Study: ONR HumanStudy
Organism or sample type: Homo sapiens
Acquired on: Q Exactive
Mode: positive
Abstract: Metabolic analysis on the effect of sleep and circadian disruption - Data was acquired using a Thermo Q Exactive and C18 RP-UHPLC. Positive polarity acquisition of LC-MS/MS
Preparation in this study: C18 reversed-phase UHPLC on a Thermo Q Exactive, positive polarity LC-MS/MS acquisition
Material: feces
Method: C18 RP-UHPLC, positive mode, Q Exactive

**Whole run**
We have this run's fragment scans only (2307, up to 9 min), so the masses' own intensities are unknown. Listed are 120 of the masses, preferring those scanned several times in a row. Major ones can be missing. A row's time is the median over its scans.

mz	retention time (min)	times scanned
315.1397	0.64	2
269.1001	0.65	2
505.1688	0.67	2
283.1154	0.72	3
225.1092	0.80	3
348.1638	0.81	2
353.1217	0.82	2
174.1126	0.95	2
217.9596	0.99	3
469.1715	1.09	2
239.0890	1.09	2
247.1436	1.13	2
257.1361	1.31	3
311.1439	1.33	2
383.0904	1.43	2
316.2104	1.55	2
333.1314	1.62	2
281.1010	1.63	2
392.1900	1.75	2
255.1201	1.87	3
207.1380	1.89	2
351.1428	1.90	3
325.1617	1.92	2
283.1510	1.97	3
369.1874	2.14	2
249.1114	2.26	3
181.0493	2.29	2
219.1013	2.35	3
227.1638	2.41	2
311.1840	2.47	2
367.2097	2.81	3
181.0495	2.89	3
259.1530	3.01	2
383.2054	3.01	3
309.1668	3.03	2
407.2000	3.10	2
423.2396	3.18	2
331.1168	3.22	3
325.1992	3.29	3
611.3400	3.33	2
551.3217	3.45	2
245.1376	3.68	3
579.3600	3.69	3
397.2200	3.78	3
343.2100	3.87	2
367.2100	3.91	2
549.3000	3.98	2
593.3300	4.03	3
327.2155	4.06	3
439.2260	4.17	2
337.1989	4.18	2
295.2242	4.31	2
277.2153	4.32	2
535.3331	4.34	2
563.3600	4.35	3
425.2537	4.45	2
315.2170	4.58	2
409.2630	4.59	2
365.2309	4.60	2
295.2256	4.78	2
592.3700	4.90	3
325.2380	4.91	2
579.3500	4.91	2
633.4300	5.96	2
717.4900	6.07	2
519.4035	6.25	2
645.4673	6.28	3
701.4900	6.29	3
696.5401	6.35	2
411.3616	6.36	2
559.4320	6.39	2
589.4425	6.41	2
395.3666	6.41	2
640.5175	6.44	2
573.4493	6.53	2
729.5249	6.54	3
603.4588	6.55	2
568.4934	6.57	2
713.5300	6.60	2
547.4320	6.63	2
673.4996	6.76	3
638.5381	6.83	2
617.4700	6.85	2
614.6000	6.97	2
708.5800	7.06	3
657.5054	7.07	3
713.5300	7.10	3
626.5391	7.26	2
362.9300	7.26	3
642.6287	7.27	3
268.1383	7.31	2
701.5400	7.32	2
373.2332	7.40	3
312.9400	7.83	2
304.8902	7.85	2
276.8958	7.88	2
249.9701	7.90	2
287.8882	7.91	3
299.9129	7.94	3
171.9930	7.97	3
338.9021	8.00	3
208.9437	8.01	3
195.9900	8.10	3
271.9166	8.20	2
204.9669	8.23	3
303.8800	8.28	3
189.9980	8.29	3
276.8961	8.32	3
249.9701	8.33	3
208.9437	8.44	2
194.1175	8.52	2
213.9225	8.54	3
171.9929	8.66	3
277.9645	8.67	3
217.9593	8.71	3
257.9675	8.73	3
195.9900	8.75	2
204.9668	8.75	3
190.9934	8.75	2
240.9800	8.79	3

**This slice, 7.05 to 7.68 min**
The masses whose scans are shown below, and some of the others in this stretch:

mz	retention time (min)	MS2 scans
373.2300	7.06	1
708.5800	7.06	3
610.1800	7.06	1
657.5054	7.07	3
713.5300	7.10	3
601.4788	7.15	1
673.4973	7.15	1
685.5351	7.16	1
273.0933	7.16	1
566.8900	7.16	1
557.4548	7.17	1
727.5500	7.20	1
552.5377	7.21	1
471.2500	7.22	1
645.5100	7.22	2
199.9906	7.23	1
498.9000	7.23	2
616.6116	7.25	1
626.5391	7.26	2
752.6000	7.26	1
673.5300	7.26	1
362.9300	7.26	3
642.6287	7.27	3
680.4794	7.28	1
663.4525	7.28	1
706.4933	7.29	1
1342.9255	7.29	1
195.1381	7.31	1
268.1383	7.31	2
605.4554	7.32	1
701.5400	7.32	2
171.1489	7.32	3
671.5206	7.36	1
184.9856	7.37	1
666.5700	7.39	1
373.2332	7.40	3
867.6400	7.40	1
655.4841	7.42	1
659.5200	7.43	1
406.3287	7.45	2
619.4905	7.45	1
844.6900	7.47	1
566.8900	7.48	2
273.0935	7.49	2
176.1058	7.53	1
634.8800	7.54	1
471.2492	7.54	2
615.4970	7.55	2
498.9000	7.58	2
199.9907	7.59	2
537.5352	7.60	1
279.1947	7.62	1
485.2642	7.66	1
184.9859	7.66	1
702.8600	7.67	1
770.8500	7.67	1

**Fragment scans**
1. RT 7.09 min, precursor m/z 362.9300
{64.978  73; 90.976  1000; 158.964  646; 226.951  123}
Reads as salt cluster ion.

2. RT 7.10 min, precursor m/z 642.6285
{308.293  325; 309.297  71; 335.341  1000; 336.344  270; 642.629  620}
C42H80N3O+; most likely C42H80N3O as [M]+. No structure assigned.
Fragment ions:
  642.629 = C42H80N3O+ (precursor)
  335.341 = C22H43N2+
  308.293 = C20H38NO+
Structure candidates for C42H80N3O [M]+, most likely first:
  CCCCCCCCC=CCCCCCCCCC1=NCC[N+]1(C)CCNC(=O)CCCCCCCC=CCCCCCCCC: 0.32
  CCCCCCCCC=CCCCCCCCC(=O)NCC[N+]1(CC)CCN=C1CCCCCCCC=CCCCCCCCC: 0.23
  other: 0.45

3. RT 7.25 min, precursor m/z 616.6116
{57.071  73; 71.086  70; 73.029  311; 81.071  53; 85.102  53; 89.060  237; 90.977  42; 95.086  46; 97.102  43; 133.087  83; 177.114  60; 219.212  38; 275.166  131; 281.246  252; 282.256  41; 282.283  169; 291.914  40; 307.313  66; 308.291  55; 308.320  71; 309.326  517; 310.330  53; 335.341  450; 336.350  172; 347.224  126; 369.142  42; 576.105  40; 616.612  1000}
Small ions: 97.102 C7H13+, 95.086 C7H11+, 89.060 C4H9O2+, 85.102 C6H13+, 81.071 C6H9+, 73.029 C3H5O2+, 71.086 C5H11+, 57.071 C4H9+. Often a marker: 89.060 (polyethylene glycol unit); isomers are possible. Formula: undetermined. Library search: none.

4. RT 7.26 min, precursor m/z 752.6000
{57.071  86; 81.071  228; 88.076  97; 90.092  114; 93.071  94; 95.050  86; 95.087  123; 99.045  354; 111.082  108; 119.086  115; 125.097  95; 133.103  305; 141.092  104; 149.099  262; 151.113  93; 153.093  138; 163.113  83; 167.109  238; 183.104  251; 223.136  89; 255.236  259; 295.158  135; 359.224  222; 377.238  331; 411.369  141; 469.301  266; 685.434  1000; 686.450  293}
Ion formula probably C44H82NO8+. Much of the strong signal is not assigned to this ion.

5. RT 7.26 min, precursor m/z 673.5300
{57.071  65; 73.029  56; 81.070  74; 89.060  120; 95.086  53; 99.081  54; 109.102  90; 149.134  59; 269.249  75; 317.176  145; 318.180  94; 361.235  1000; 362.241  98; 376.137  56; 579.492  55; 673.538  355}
Small ions: 109.102 C8H13+, 95.086 C7H11+, 89.060 C4H9O2+, 81.070 C6H9+, 73.029 C3H5O2+, 57.071 C4H9+. Formula: undetermined. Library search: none.

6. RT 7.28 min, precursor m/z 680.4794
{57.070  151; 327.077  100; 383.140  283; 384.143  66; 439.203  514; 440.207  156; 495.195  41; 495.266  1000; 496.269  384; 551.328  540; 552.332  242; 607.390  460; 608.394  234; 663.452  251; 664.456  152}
[M+NH4]+ of C42H63O4P, probably Tris(2,4-di-tert-butylphenyl)phosphate, CC(C)(C)c1ccc(OP(=O)(Oc2ccc(C(C)(C)C)cc2C(C)(C)C)Oc2ccc(C(C)(C)C)cc2C(C)(C)C)c(C(C)(C)C)c1.
Fragment ions:
  663.452 = C42H64O4P+ loss of NH3
  607.390 = C38H56O4P+ loss of C4H11N
  551.328 = C34H48O4P+ loss of C8H19N
  495.266 = C30H40O4P+ loss of C12H27N
  439.203 = C26H32O4P+
  383.140 = C22H24O4P+
  327.077 = C18H16O4P+
  57.070 = C4H9+ (*C(C)(C)C)
Structure candidates for C42H63O4P [M+NH4]+, most likely first:
  Tris(2,4-di-tert-butylphenyl)phosphate, CC(C)(C)c1ccc(OP(=O)(Oc2ccc(C(C)(C)C)cc2C(C)(C)C)Oc2ccc(C(C)(C)C)cc2C(C)(C)C)c(C(C)(C)C)c1: 0.86
  other: 0.14

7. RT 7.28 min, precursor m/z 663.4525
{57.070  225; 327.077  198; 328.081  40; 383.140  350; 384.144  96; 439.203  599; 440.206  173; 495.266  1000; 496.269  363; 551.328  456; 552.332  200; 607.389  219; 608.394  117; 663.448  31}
Comes out with scan 6, and together they fit one molecule, C42H63O4P, as [M+NH4]+ there and [M+H]+ here. Neutral formula C42H63O4P ([M+H]+); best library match Tris(2,4-di-tert-butylphenyl)phosphate, SMILES CC(C)(C)c1ccc(OP(=O)(Oc2ccc(C(C)(C)C)cc2C(C)(C)C)Oc2ccc(C(C)(C)C)cc2C(C)(C)C)c(C(C)(C)C)c1. Class: Organic acids and derivatives > Organic phosphoric acids and derivatives.
Fragment ions:
  663.448 = C42H64O4P+ (precursor)
  607.389 = C38H56O4P+ loss of C4H8
  551.328 = C34H48O4P+ loss of C8H16
  495.266 = C30H40O4P+ loss of C12H24
  439.203 = C26H32O4P+
  383.140 = C22H24O4P+
  327.077 = C18H16O4P+

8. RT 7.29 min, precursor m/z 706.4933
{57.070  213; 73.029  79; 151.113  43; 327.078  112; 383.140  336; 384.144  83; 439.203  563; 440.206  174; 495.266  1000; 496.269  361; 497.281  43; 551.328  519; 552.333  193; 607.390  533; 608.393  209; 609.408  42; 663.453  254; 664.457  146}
Small ions: 73.029 C3H5O2+, 57.070 C4H9+. Formula: undetermined. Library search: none.

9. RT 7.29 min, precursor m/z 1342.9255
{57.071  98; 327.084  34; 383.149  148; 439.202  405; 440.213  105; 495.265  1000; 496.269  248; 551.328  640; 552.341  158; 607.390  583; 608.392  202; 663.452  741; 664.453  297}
Comes out with scan 6, and the two masses fit one molecule, C42H63O4P, as [M+NH4]+ there and [2M+NH4]+ here. So this ion is probably C84H130NO8P2+.

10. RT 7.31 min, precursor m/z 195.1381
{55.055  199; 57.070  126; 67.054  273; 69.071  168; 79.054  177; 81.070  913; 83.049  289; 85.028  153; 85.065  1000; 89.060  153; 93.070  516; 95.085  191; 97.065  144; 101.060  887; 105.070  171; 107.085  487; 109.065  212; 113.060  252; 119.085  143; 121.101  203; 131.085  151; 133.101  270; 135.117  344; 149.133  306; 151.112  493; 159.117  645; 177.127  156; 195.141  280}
The ion is C12H19O2+.
Fragment ions:
  177.127 = C12H17O+ loss of H2O
  159.117 = C12H15+ loss of 2 H2O
  151.112 = C10H15O+ loss of C2H4O
  149.133 = C11H17+ loss of CH2O2
  135.117 = C10H15+ loss of C2H4O2
  133.101 = C10H13+ loss of C2H6O2
  131.085 = C10H11+
  119.085 = C9H11+ loss of C3H8O2
  113.060 = C6H9O2+ loss of C6H10
  109.065 = C7H9O+ loss of C5H10O
  107.085 = C8H11+ loss of C4H8O2
  105.070 = C8H9+ loss of C4H10O2
  101.060 = C5H9O2+ loss of C7H10
  97.065 = C6H9O+ loss of C6H10O
  95.085 = C7H11+ loss of C5H8O2
  93.070 = C7H9+ loss of C5H10O2
  85.065 = C5H9O+ loss of C7H10O
  85.028 = C4H5O2+ loss of C8H14
  83.049 = C5H7O+ loss of C7H12O
  81.070 = C6H9+ loss of C6H10O2
  79.054 = C6H7+ loss of C6H12O2
  69.071 = C5H9+ loss of C7H10O2
  67.054 = C5H7+ loss of C7H12O2
  57.070 = C4H9+ loss of C8H10O2
  55.055 = C4H7+ loss of C8H12O2

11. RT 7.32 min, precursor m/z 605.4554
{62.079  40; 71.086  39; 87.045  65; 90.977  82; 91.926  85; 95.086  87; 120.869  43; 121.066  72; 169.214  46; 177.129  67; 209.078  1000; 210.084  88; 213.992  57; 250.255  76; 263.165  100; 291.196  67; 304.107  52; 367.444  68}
Small ions: 121.066 C8H9O+, 95.086 C7H11+, 87.045 C4H7O2+. Formula: undetermined. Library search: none.

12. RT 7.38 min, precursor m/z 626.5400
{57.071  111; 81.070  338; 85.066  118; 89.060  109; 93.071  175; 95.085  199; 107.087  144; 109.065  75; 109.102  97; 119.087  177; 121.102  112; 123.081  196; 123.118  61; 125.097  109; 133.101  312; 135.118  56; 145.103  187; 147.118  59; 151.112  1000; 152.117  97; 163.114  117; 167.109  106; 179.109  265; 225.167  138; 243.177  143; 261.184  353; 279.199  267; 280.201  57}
Small ions: 147.118 C11H15+, 135.118 C10H15+, 133.101 C10H13+, 123.118 C9H15+, 109.102 C8H13+, 107.087 C8H11+, 95.085 C7H11+, 93.071 C7H9+, 89.060 C4H9O2+, 85.066 C5H9O+, 81.070 C6H9+, 57.071 C4H9+. Formula: undetermined. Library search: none.

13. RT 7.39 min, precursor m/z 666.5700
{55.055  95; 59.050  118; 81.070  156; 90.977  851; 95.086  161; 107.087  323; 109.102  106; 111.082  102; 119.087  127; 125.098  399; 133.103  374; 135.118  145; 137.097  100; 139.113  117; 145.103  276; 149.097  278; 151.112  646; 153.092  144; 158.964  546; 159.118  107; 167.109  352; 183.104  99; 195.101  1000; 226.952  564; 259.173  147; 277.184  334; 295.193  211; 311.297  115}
Small ions: 119.087 C9H11+, 111.082 C7H11O+, 109.102 C8H13+, 107.087 C8H11+, 95.086 C7H11+, 81.070 C6H9+, 59.050 C3H7O+, 55.055 C4H7+. Formula: undetermined. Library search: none.

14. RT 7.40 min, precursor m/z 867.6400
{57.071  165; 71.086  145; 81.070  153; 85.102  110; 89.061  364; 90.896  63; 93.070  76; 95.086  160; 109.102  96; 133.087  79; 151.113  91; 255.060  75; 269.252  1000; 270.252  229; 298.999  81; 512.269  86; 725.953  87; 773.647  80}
Ion formula probably C44H92NaO14+. Another ion of the same compound would help confirm this. Much of the strong signal is not assigned to this ion.

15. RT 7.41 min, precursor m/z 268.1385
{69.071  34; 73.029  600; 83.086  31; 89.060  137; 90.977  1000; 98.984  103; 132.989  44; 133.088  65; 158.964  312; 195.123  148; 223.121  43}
Small ions: 89.060 C4H9O2+, 73.029 C3H5O2+. Formula: undetermined. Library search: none.

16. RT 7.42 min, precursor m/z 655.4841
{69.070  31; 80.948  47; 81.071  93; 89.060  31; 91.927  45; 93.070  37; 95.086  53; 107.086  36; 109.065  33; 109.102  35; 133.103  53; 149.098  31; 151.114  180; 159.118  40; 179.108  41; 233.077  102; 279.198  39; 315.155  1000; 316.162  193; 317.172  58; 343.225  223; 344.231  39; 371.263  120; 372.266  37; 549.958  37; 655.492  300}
Small ions: 95.086 C7H11+, 81.071 C6H9+. Formula: undetermined. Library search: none.

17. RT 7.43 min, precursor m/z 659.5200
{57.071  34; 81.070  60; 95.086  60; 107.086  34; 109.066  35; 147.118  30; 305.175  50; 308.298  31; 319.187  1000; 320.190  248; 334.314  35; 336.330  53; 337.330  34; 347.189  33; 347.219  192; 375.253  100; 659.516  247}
Small ions: 95.086 C7H11+, 81.070 C6H9+. Formula: undetermined. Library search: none.

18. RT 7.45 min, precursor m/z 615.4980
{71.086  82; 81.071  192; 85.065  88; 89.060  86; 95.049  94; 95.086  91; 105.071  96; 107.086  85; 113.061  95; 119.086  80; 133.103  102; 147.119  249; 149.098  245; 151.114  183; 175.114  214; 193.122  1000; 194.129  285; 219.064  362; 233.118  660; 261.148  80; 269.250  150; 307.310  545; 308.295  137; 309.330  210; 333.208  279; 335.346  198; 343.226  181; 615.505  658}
Small ions: 119.086 C9H11+, 113.061 C6H9O2+, 107.086 C8H11+, 105.071 C8H9+, 95.086 C7H11+, 89.060 C4H9O2+, 81.071 C6H9+, 71.086 C5H11+. Formula: undetermined. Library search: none.

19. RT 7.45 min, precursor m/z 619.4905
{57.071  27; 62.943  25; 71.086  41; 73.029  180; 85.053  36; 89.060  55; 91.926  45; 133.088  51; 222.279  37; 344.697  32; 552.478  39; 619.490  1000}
Small ions: 89.060 C4H9O2+, 73.029 C3H5O2+, 71.086 C5H11+, 57.071 C4H9+. Often a marker: 89.060 (polyethylene glycol unit); isomers are possible. Formula: undetermined. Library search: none.

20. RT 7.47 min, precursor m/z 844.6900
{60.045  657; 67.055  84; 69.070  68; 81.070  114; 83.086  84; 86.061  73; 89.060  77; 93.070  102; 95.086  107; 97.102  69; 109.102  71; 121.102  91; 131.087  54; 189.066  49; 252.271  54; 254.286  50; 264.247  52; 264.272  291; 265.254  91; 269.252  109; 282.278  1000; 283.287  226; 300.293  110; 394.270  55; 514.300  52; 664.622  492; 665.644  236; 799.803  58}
C48H94NO10+; most likely C48H93NO10 as [M+H]+. No structure assigned.
Fragment ions:
  665.644 = C43H85O4+ loss of C5H9NO6
  664.622 = C42H82NO4+ loss of C6H12O6
  282.278 = C18H36NO+
  265.254 = C18H33O+
  254.286 = C17H36N+
  131.087 = C10H11+
  109.102 = C8H13+
  97.102 = C7H13+
  95.086 = C7H11+
  93.070 = C7H9+
  86.061 = C4H8NO+
  83.086 = C6H11+
  81.070 = C6H9+
  69.070 = C5H9+
  67.055 = C5H7+
  60.045 = C2H6NO+

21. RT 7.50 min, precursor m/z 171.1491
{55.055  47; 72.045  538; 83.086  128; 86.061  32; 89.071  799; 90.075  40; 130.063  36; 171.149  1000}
C9H19N2O+; most likely C9H18N2O as [M+H]+. No structure assigned.
Fragment ions:
  171.149 = C9H19N2O+ (precursor)
  89.071 = C3H9N2O+ loss of C6H10
  86.061 = C4H8NO+ loss of C5H11N
  83.086 = C6H11+ loss of C3H8N2O
  72.045 = C3H6NO+ loss of C6H13N
  55.055 = C4H7+ loss of C5H12N2O
Structure candidates for C9H18N2O [M+H]+, most likely first:
  3-Cyclohexyl-1,1-dimethylurea, CN(C)C(=O)NC1CCCCC1: 0.28
  other: 0.72

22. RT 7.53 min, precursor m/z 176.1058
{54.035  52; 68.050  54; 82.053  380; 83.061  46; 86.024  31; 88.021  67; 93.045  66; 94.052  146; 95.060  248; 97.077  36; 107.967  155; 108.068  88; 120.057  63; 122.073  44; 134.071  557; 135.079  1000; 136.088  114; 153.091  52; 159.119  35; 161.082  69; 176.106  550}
Ion formula probably C11H14NO+. A better scan would help confirm this.
Fragment ions:
  176.106 = C11H14NO+ (precursor)
  135.079 = C9H11O+ loss of C2H3N
  68.050 = C4H6N+ loss of C7H8O
  54.035 = C3H4N+ loss of C8H10O

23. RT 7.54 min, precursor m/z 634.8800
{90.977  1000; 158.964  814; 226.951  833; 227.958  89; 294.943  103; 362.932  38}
Reads as salt cluster ion.

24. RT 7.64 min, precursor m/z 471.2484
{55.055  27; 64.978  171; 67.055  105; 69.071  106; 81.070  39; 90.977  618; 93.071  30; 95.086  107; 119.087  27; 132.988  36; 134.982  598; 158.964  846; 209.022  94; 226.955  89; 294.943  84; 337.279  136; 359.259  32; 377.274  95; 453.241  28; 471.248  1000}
The ion is C22H41NaO7P+. Another ion of the same compound would help confirm this.

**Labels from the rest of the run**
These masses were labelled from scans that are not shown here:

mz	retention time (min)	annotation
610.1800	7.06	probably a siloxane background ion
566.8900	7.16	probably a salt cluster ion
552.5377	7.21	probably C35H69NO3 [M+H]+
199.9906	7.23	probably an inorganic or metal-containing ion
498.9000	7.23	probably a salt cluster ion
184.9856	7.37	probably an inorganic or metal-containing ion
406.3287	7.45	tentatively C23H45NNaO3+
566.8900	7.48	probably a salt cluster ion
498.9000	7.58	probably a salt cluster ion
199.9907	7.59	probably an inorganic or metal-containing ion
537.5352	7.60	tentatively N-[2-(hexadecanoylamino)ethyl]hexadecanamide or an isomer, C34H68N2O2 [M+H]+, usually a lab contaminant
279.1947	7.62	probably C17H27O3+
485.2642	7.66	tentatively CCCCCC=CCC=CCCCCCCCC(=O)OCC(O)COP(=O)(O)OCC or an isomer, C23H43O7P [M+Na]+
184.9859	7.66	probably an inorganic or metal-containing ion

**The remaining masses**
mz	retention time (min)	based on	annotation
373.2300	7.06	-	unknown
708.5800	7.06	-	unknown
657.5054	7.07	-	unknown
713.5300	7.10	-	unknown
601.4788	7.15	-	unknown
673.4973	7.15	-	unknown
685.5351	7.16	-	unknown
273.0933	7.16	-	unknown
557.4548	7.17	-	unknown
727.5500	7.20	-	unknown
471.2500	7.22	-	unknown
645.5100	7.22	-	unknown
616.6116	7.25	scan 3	unknown
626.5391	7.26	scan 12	unknown
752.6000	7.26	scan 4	tentatively C44H82NO8+ (the spectrum may be mixed)
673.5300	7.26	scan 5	unknown
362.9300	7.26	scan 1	probably a salt cluster ion
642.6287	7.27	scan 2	probably C42H80N3O [M]+
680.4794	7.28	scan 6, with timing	probably [M+NH4]+ of the molecule that gives 663.4525 (putatively Tris(2,4-di-tert-butylphenyl)phosphate), usually a lab contaminant
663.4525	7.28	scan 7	putatively Tris(2,4-di-tert-butylphenyl)phosphate, C42H63O4P [M+H]+, usually a lab contaminant
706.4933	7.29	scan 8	unknown
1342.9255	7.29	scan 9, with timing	probably [2M+NH4]+ of the molecule that gives 663.4525 (putatively Tris(2,4-di-tert-butylphenyl)phosphate), usually a lab contaminant
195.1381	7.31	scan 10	C12H19O2+
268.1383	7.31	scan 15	unknown
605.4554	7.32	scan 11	unknown
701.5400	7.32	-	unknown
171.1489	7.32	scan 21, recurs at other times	probably C9H18N2O [M+H]+ (perhaps background, or a peak's tail)
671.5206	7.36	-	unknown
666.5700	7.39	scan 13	unknown
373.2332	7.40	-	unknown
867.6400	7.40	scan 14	tentatively C44H92NaO14+ (the spectrum may be mixed)
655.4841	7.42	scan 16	unknown
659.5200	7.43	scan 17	unknown
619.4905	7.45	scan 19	unknown
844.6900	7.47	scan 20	probably C48H93NO10 [M+H]+
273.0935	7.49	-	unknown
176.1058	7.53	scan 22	tentatively C11H14NO+
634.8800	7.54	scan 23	probably a salt cluster ion
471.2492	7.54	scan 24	probably C22H41NaO7P+
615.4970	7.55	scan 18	unknown
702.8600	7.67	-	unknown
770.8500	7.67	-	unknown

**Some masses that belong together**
- At 7.28 min, 3 masses probably come from one molecule, putatively Tris(2,4-di-tert-butylphenyl)phosphate (C42H63O4P), usually a lab contaminant: 663.4525 [M+H]+, 680.4794 [M+NH4]+ and 1342.9255 [2M+NH4]+.